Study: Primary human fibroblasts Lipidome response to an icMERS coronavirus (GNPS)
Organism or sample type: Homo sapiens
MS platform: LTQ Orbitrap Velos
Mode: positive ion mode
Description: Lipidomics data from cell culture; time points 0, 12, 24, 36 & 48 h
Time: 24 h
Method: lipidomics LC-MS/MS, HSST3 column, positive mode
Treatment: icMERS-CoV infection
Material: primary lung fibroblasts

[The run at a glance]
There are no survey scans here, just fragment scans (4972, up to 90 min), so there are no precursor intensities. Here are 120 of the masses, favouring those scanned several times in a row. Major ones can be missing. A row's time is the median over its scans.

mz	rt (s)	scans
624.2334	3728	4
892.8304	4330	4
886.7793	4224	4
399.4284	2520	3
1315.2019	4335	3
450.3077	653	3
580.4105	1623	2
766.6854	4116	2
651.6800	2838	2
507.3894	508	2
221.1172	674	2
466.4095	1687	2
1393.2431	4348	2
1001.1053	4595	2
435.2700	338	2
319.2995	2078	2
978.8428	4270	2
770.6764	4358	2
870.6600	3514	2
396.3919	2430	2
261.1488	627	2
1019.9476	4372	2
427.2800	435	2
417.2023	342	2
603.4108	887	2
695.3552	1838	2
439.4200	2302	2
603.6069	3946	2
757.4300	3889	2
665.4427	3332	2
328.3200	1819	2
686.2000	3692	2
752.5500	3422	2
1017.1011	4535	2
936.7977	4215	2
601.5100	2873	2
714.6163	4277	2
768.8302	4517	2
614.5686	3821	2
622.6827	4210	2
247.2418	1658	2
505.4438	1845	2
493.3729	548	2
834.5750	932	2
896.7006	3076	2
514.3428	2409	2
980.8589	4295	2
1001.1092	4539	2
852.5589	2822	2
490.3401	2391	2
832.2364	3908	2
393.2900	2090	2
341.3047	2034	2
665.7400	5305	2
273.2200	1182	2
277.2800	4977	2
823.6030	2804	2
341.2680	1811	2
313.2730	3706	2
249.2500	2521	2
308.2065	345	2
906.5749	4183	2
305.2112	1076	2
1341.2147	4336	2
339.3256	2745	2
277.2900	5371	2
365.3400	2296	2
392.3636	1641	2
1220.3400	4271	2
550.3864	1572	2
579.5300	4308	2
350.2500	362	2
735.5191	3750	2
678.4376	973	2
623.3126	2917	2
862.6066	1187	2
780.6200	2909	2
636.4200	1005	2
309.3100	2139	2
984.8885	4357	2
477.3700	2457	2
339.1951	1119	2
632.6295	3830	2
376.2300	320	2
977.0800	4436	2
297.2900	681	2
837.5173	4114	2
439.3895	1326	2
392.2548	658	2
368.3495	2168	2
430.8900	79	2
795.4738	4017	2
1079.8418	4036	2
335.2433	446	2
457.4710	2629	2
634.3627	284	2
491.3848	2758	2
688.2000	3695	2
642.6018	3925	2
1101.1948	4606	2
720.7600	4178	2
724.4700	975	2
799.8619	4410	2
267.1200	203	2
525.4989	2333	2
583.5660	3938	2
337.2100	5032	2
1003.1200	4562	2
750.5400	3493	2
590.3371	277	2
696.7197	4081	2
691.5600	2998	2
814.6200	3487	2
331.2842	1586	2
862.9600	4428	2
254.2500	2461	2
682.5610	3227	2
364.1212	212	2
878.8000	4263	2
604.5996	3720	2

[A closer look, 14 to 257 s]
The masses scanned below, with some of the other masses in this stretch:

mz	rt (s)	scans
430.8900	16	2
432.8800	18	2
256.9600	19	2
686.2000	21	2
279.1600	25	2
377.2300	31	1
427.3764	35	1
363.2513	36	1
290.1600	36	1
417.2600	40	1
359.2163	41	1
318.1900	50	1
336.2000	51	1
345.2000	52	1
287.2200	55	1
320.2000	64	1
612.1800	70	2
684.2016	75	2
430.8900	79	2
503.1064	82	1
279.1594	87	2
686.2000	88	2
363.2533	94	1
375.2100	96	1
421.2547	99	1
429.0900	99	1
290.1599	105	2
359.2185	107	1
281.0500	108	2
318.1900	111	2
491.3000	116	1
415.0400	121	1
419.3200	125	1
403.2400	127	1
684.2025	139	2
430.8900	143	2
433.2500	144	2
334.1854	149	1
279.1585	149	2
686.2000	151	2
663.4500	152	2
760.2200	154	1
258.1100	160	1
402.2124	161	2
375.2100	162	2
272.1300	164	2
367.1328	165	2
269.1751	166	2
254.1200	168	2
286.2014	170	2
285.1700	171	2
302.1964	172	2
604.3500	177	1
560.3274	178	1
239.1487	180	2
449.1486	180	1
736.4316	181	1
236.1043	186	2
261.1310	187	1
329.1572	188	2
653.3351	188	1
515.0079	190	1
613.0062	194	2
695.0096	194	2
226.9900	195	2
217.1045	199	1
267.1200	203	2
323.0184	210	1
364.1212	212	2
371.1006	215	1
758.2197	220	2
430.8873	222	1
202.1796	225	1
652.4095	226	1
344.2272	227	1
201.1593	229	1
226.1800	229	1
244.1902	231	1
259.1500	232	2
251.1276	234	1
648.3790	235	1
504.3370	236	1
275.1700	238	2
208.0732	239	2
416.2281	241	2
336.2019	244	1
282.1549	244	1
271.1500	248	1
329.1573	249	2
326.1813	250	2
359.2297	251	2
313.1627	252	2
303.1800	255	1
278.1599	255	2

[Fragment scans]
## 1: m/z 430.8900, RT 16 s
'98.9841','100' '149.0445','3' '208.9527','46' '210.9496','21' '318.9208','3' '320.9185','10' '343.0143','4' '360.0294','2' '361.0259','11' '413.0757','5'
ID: Likely inorganic or metal-containing ion. Estimated probability 0.80.

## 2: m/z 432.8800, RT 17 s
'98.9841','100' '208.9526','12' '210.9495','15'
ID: Likely inorganic or metal-containing ion. Estimated probability 0.80.

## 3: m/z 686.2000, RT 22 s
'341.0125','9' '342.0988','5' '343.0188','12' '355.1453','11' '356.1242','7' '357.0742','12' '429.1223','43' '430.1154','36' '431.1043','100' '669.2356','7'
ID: Likely siloxane background ion. A better scan would help confirm this. Estimated probability 0.93.

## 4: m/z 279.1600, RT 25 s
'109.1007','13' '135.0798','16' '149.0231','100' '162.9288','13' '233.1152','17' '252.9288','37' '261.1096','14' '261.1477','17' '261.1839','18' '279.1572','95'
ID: Peaks explained: 261.1477 C16H21O3+, 233.1152 C14H17O3+, 149.0231 C8H5O3+, 135.0798 C9H11O+, 109.1007 C8H13+. C16H23O4+; most likely C16H22O4 as [M+H]+. No structure assigned. Estimated probability 0.70.

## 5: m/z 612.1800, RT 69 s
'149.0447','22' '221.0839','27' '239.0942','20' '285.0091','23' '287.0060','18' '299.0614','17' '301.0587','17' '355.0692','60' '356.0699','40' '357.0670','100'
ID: Likely siloxane background ion. A better scan would help confirm this. Estimated probability 0.76.

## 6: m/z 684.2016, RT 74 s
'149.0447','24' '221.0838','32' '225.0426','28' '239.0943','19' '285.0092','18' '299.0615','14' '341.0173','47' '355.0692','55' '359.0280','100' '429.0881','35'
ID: Likely siloxane background ion. Estimated probability 0.95.

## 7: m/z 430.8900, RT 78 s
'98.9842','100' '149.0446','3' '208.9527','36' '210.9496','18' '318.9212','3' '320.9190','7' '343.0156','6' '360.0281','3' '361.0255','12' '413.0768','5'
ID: Likely inorganic or metal-containing ion. Estimated probability 0.80.

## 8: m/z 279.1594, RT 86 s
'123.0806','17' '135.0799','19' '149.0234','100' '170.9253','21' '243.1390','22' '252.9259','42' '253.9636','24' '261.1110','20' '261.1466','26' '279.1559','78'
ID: C16H23O4+; most likely C16H22O4 as [M+H]+. No structure assigned. Estimated probability 0.82.

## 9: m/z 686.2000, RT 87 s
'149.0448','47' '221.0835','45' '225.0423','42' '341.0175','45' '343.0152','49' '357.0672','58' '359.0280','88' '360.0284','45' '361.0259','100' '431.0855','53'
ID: Likely siloxane background ion. Estimated probability 0.95.

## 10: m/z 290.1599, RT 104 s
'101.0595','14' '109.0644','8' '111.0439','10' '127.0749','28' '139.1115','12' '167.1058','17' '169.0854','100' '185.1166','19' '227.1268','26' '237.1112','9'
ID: C13H24NO6+; most likely C13H20O6 as [M+NH4]+. No structure assigned. A better scan would help confirm this. Estimated probability 0.81.
Ranked candidates for C13H20O6 [M+NH4]+:
  6,8-dioxotridecanedioic acid, O=C(O)CCCCC(=O)CC(=O)CCCCC(=O)O, p=0.04
  CCC1CC(=O)OC(C)CC(=O)OC(C)CC(=O)O1, p=0.03
  CC(C)(CC(=O)CC(=O)CC(C)(C)C(=O)O)C(=O)O (in silico), p=0.03
  other, p=0.90

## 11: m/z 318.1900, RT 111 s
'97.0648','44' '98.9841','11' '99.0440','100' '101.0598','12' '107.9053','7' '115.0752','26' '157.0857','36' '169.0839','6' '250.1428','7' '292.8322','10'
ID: Peaks explained: 99.0440 C5H7O2+, 97.0648 C6H9O+. C15H28NO6+; most likely C15H24O6 as [M+NH4]+. No structure assigned. Estimated probability 0.90.

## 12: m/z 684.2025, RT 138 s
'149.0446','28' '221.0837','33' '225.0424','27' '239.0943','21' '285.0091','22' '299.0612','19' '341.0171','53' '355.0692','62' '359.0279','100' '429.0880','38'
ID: Likely siloxane background ion. Estimated probability 0.95.

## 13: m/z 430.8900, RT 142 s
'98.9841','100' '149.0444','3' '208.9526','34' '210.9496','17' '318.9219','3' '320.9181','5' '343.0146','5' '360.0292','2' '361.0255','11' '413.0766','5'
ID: Likely inorganic or metal-containing ion. Estimated probability 0.80.

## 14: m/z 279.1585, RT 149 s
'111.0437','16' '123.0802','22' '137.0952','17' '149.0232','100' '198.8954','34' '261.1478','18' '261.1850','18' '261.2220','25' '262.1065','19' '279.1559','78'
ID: Fragment formulas: 261.1478 C16H21O3+, 149.0232 C8H5O3+, 137.0952 C9H13O+, 123.0802 C8H11O+. C16H23O4+; most likely C16H22O4 as [M+H]+. No structure assigned. Estimated probability 0.82.

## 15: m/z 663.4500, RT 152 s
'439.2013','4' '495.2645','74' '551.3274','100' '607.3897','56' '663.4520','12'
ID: Fragments: 607.3897 C38H56O4P+, 551.3274 C34H48O4P+, 495.2645 C30H40O4P+. [M+H]+ of C42H63O4P; probably Tris(2,4-di-tert-butylphenyl)phosphate, CC(C)(C)c1ccc(OP(=O)(Oc2ccc(C(C)(C)C)cc2C(C)(C)C)Oc2ccc(C(C)(C)C)cc2C(C)(C)C)c(C(C)(C)C)c1 or a near isomer. Estimated probability 0.75.
Ranked candidates for C42H63O4P [M+H]+:
  Tris(2,4-di-tert-butylphenyl)phosphate, CC(C)(C)c1ccc(OP(=O)(Oc2ccc(C(C)(C)C)cc2C(C)(C)C)Oc2ccc(C(C)(C)C)cc2C(C)(C)C)c(C(C)(C)C)c1, p=0.40
  tris(3,5-ditert-butylphenyl) phosphate, CC(C)(C)c1cc(OP(=O)(Oc2cc(C(C)(C)C)cc(C(C)(C)C)c2)Oc2cc(C(C)(C)C)cc(C(C)(C)C)c2)cc(C(C)(C)C)c1, p=0.04
  other, p=0.56

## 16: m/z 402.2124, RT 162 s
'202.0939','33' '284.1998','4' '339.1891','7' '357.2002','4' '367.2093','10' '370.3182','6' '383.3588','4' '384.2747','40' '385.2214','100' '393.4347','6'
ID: Composition C19H32NO8+; not identified further. A better scan would help confirm this. Much of the strong signal is not assigned to this ion.

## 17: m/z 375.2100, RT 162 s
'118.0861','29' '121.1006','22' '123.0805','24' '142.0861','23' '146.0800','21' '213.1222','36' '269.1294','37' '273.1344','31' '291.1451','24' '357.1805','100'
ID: Tentative formulas, best first: C17H31N2O7+, score 0.10. Low-mass fragments fit 146.0800 C6H12NO3+, 118.0861 C5H12NO2+.

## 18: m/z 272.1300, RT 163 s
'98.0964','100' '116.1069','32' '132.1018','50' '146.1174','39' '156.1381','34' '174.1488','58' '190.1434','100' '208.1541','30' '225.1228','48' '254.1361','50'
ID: Low-mass fragments fit 98.0964 C6H12N+.

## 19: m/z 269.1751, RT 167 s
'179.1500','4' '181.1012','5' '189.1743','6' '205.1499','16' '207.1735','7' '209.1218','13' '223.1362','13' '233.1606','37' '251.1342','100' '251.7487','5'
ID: Composition C15H25O4+; not identified further. A better scan would help confirm this. Much of the strong signal is not assigned to this ion.

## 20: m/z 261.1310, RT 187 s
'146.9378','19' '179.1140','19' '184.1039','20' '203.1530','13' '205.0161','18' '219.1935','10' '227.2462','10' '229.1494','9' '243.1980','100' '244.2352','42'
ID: Ion formula probably C10H22NaO6+. This ion alone may not settle the call.

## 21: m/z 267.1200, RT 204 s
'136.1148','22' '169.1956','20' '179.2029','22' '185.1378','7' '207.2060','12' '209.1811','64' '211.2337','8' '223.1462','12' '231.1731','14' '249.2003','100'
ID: Composition C12H20NaO5+; not identified further. A better scan would help confirm this. Much of the strong signal is not assigned to this ion.

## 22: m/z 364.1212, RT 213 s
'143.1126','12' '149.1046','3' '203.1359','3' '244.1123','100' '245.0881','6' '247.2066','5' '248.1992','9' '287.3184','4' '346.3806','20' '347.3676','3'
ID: Composition C12H23NNaO10+; not identified further. A better scan would help confirm this.

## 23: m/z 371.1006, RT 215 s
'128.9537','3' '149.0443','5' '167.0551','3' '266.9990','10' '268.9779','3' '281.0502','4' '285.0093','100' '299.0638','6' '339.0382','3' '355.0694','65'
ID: Likely siloxane background ion. A better scan would help confirm this. Estimated probability 0.93.

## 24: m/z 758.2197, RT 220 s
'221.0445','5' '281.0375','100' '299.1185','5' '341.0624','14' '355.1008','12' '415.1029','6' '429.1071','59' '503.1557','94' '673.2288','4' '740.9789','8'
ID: Likely siloxane background ion. A better scan would help confirm this. Estimated probability 0.93.

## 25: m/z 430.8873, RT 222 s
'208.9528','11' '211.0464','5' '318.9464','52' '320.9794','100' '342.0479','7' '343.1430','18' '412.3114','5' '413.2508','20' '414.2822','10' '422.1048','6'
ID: Likely inorganic or metal-containing ion. A better scan would help confirm this. Estimated probability 0.78.

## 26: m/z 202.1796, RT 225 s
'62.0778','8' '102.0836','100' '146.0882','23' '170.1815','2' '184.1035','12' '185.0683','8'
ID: Ion formula probably C11H24NO2+. Much of the strong signal is not assigned to this ion.

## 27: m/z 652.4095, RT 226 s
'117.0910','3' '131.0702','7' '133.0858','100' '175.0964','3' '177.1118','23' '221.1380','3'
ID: Fragment formulas: 177.1118 C8H17O4+, 133.0858 C6H13O3+, 131.0702 C6H11O3+. [M+NH4]+ of C28H58O15, probably HO-PEG14-OH, OCCOCCOCCOCCOCCOCCOCCOCCOCCOCCOCCOCCOCCOCCO. Estimated probability 0.82.
Ranked candidates for C28H58O15 [M+NH4]+:
  HO-PEG14-OH, OCCOCCOCCOCCOCCOCCOCCOCCOCCOCCOCCOCCOCCOCCO, p=0.82
  other, p=0.18

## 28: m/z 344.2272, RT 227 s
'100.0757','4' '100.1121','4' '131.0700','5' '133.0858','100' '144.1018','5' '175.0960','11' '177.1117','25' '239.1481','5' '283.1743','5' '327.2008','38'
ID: Fragments: 327.2008 C14H31O8+, 177.1117 C8H17O4+, 133.0858 C6H13O3+. [M+NH4]+ of C14H30O8; best candidate, uncertain: heptaethylene glycol, OCCOCCOCCOCCOCCOCCOCCO. Estimated probability 0.59.
Ranked candidates for C14H30O8 [M+NH4]+:
  heptaethylene glycol, OCCOCCOCCOCCOCCOCCOCCO, p=0.59
  other, p=0.41

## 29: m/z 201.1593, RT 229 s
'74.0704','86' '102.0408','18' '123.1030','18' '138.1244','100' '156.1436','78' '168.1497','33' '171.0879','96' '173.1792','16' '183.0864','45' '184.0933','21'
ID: Ion formula probably C10H21N2O2+. A better scan would help confirm this. Much of the strong signal is not assigned to this ion.

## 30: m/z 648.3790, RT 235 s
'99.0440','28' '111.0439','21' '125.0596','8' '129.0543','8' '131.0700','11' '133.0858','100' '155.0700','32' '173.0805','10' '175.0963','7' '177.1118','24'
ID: Assigned product ions: 177.1118 C8H17O4+, 155.0700 C8H11O3+, 133.0858 C6H13O3+, 99.0440 C5H7O2+. C28H58NO15+; most likely C28H54O15 as [M+NH4]+. No structure assigned. Estimated probability 0.78.

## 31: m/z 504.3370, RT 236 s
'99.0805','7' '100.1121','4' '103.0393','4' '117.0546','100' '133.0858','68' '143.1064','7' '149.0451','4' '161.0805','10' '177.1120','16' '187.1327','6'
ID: Fragments: 177.1120 C8H17O4+, 133.0858 C6H13O3+, 117.0546 C5H9O3+. C22H50NO11+; most likely C22H46O11 as [M+NH4]+. No structure assigned. Estimated probability 0.85.
Ranked candidates for C22H46O11 [M+NH4]+:
  OCCOCCOCCOCCOCCCCOCCOCCOCCOCCOCCO, p=0.05
  CCOCCOCCOCCOCCOCCOCCOCCOCCOCCOCCO, p=0.05
  CCCCOC(O)COCCOCCOCCOCCOCCOCCOCCOCCO, p=0.04
  other, p=0.86

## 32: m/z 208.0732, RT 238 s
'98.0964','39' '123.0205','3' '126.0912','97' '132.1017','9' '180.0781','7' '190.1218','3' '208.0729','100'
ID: Tentative formulas, best first: C7H15NO4P+, score 0.36. Low-mass fragments fit 98.0964 C6H12N+.

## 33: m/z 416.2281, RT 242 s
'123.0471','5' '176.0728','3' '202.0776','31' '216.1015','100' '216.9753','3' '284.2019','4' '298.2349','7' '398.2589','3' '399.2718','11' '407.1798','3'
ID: C20H34NO8+; most likely C20H33NO8 as [M+H]+. No structure assigned. A better scan would help confirm this. Estimated probability 0.92.
Ranked candidates for C20H33NO8 [M+H]+:
  COC(=O)CCC(=O)OCCN1C(C)(C)CC(OC(=O)CCC(=O)O)CC1(C)C (in silico), p=0.16
  other, p=0.84

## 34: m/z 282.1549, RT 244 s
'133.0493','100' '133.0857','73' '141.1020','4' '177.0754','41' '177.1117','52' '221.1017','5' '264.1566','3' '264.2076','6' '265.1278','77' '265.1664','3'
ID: Peaks explained: 265.1278 C11H21O7+, 221.1017 C9H17O6+, 177.1117 C8H17O4+, 177.0754 C7H13O5+, 133.0857 C6H13O3+, 133.0493 C5H9O4+. [M+NH4]+ of C11H20O7; best candidate, uncertain: 1,3,6,9,12,15-hexaoxacycloheptadecan-2-one, O=C1OCCOCCOCCOCCOCCO1. Estimated probability 0.69.
Ranked candidates for C11H20O7 [M+NH4]+:
  1,3,6,9,12,15-hexaoxacycloheptadecan-2-one, O=C1OCCOCCOCCOCCOCCO1, p=0.69
  1,3,6,9,12,15-hexaoxacycloheptadecan-4-one, O=C1COCCOCCOCCOCCOCO1, p=0.03
  other, p=0.28

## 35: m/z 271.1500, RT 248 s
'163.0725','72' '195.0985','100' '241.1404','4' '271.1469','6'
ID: Not annotated.

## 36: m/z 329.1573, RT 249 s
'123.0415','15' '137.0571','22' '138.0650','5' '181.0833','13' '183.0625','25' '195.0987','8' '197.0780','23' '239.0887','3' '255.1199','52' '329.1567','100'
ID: Tentative formulas, best first: C14H26NaO7+, score 0.08.

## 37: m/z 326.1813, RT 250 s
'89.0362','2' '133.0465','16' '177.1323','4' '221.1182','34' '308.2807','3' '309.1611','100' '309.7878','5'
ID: Composition C13H28NO8+; not identified further. A better scan would help confirm this. Much of the strong signal is not assigned to this ion.

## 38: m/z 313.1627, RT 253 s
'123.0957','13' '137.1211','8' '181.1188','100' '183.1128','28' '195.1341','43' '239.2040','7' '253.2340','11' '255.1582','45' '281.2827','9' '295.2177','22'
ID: C14H26NaO6+; most likely C14H26O6 as [M+Na]+. No structure assigned. A better scan would help confirm this. Estimated probability 0.83.

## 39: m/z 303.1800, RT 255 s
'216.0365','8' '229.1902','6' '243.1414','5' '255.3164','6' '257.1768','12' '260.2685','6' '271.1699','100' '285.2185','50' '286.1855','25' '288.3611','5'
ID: Ion formula probably C15H27O6+. This ion alone may not settle the call. Much of the strong signal is not assigned to this ion.

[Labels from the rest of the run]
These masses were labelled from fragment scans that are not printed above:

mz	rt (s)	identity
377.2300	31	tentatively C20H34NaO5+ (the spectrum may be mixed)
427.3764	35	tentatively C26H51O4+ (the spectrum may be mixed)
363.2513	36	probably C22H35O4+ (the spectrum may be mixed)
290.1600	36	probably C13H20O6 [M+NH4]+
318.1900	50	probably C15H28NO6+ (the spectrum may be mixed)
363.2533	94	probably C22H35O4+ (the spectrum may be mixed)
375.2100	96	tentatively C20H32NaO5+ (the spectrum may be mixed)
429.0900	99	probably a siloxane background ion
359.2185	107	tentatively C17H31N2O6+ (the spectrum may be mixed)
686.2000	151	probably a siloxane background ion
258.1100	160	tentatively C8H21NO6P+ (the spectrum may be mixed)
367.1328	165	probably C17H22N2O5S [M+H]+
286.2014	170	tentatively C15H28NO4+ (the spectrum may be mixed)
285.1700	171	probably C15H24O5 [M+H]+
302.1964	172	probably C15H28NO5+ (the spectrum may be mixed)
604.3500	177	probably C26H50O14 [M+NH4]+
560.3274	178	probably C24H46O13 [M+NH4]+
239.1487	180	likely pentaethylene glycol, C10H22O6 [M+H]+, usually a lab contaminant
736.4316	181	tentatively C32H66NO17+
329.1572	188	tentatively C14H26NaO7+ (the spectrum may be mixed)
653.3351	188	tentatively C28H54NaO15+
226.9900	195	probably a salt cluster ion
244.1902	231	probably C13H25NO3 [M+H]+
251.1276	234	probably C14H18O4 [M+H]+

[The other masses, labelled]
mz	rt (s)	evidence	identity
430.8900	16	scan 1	probably an inorganic or metal-containing ion
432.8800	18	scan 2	probably an inorganic or metal-containing ion
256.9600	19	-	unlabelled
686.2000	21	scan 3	probably a siloxane background ion
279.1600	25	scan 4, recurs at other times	probably C16H22O4 [M+H]+ (perhaps background, or a peak's tail)
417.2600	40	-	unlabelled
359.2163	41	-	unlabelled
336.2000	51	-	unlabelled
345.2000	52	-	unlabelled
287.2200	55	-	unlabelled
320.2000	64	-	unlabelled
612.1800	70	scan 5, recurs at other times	probably a siloxane background ion (perhaps background, or a peak's tail)
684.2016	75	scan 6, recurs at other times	probably a siloxane background ion (perhaps background, or a peak's tail)
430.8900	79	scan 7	probably an inorganic or metal-containing ion
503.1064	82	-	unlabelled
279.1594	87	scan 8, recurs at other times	probably C16H22O4 [M+H]+ (perhaps background, or a peak's tail)
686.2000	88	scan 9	probably a siloxane background ion
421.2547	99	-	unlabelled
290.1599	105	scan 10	probably C13H20O6 [M+NH4]+
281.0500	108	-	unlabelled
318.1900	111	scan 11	probably C15H24O6 [M+NH4]+
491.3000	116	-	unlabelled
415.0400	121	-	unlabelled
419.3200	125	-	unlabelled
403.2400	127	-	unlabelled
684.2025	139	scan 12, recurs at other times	probably a siloxane background ion (perhaps background, or a peak's tail)
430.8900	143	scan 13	probably an inorganic or metal-containing ion
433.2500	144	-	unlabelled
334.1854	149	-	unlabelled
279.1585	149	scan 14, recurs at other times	probably C16H22O4 [M+H]+ (perhaps background, or a peak's tail)
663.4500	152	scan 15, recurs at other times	likely Tris(2,4-di-tert-butylphenyl)phosphate or an isomer, C42H63O4P [M+H]+, usually a lab contaminant (perhaps background, or a peak's tail)
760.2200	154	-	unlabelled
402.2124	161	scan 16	probably C19H32NO8+ (the spectrum may be mixed)
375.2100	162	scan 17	unlabelled
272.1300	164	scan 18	unlabelled
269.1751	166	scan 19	probably C15H25O4+ (the spectrum may be mixed)
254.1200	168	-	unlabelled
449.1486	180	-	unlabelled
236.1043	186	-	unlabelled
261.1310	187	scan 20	tentatively C10H22NaO6+
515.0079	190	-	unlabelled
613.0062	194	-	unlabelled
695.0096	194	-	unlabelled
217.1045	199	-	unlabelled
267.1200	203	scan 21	probably C12H20NaO5+ (the spectrum may be mixed)
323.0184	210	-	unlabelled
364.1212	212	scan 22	probably C12H23NNaO10+
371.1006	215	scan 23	probably a siloxane background ion
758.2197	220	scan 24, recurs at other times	probably a siloxane background ion (perhaps background, or a peak's tail)
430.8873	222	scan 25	probably an inorganic or metal-containing ion
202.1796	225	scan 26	tentatively C11H24NO2+ (the spectrum may be mixed)
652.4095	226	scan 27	likely HO-PEG14-OH, C28H58O15 [M+NH4]+, usually a lab contaminant
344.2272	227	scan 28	tentatively heptaethylene glycol, C14H30O8 [M+NH4]+, usually a lab contaminant
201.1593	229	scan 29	tentatively C10H21N2O2+ (the spectrum may be mixed)
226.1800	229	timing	probably [M+H-H2O]+ of the molecule that gives 244.1902 (C13H25NO3)
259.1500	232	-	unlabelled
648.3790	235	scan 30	probably C28H54O15 [M+NH4]+
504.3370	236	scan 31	probably C22H46O11 [M+NH4]+
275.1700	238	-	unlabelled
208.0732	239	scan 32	unlabelled
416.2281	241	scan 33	probably C20H33NO8 [M+H]+
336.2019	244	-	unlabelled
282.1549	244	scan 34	tentatively 1,3,6,9,12,15-hexaoxacycloheptadecan-2-one, C11H20O7 [M+NH4]+, usually a lab contaminant
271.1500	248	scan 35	unlabelled
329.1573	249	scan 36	unlabelled
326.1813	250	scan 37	probably C13H28NO8+ (the spectrum may be mixed)
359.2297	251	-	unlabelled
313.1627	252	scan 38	probably C14H26O6 [M+Na]+
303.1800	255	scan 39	tentatively C15H27O6+ (the spectrum may be mixed)
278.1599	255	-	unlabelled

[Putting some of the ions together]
- At 231 s, 2 masses probably come from one molecule, C13H25NO3: 244.1902 [M+H]+ and 226.1800 [M+H-H2O]+.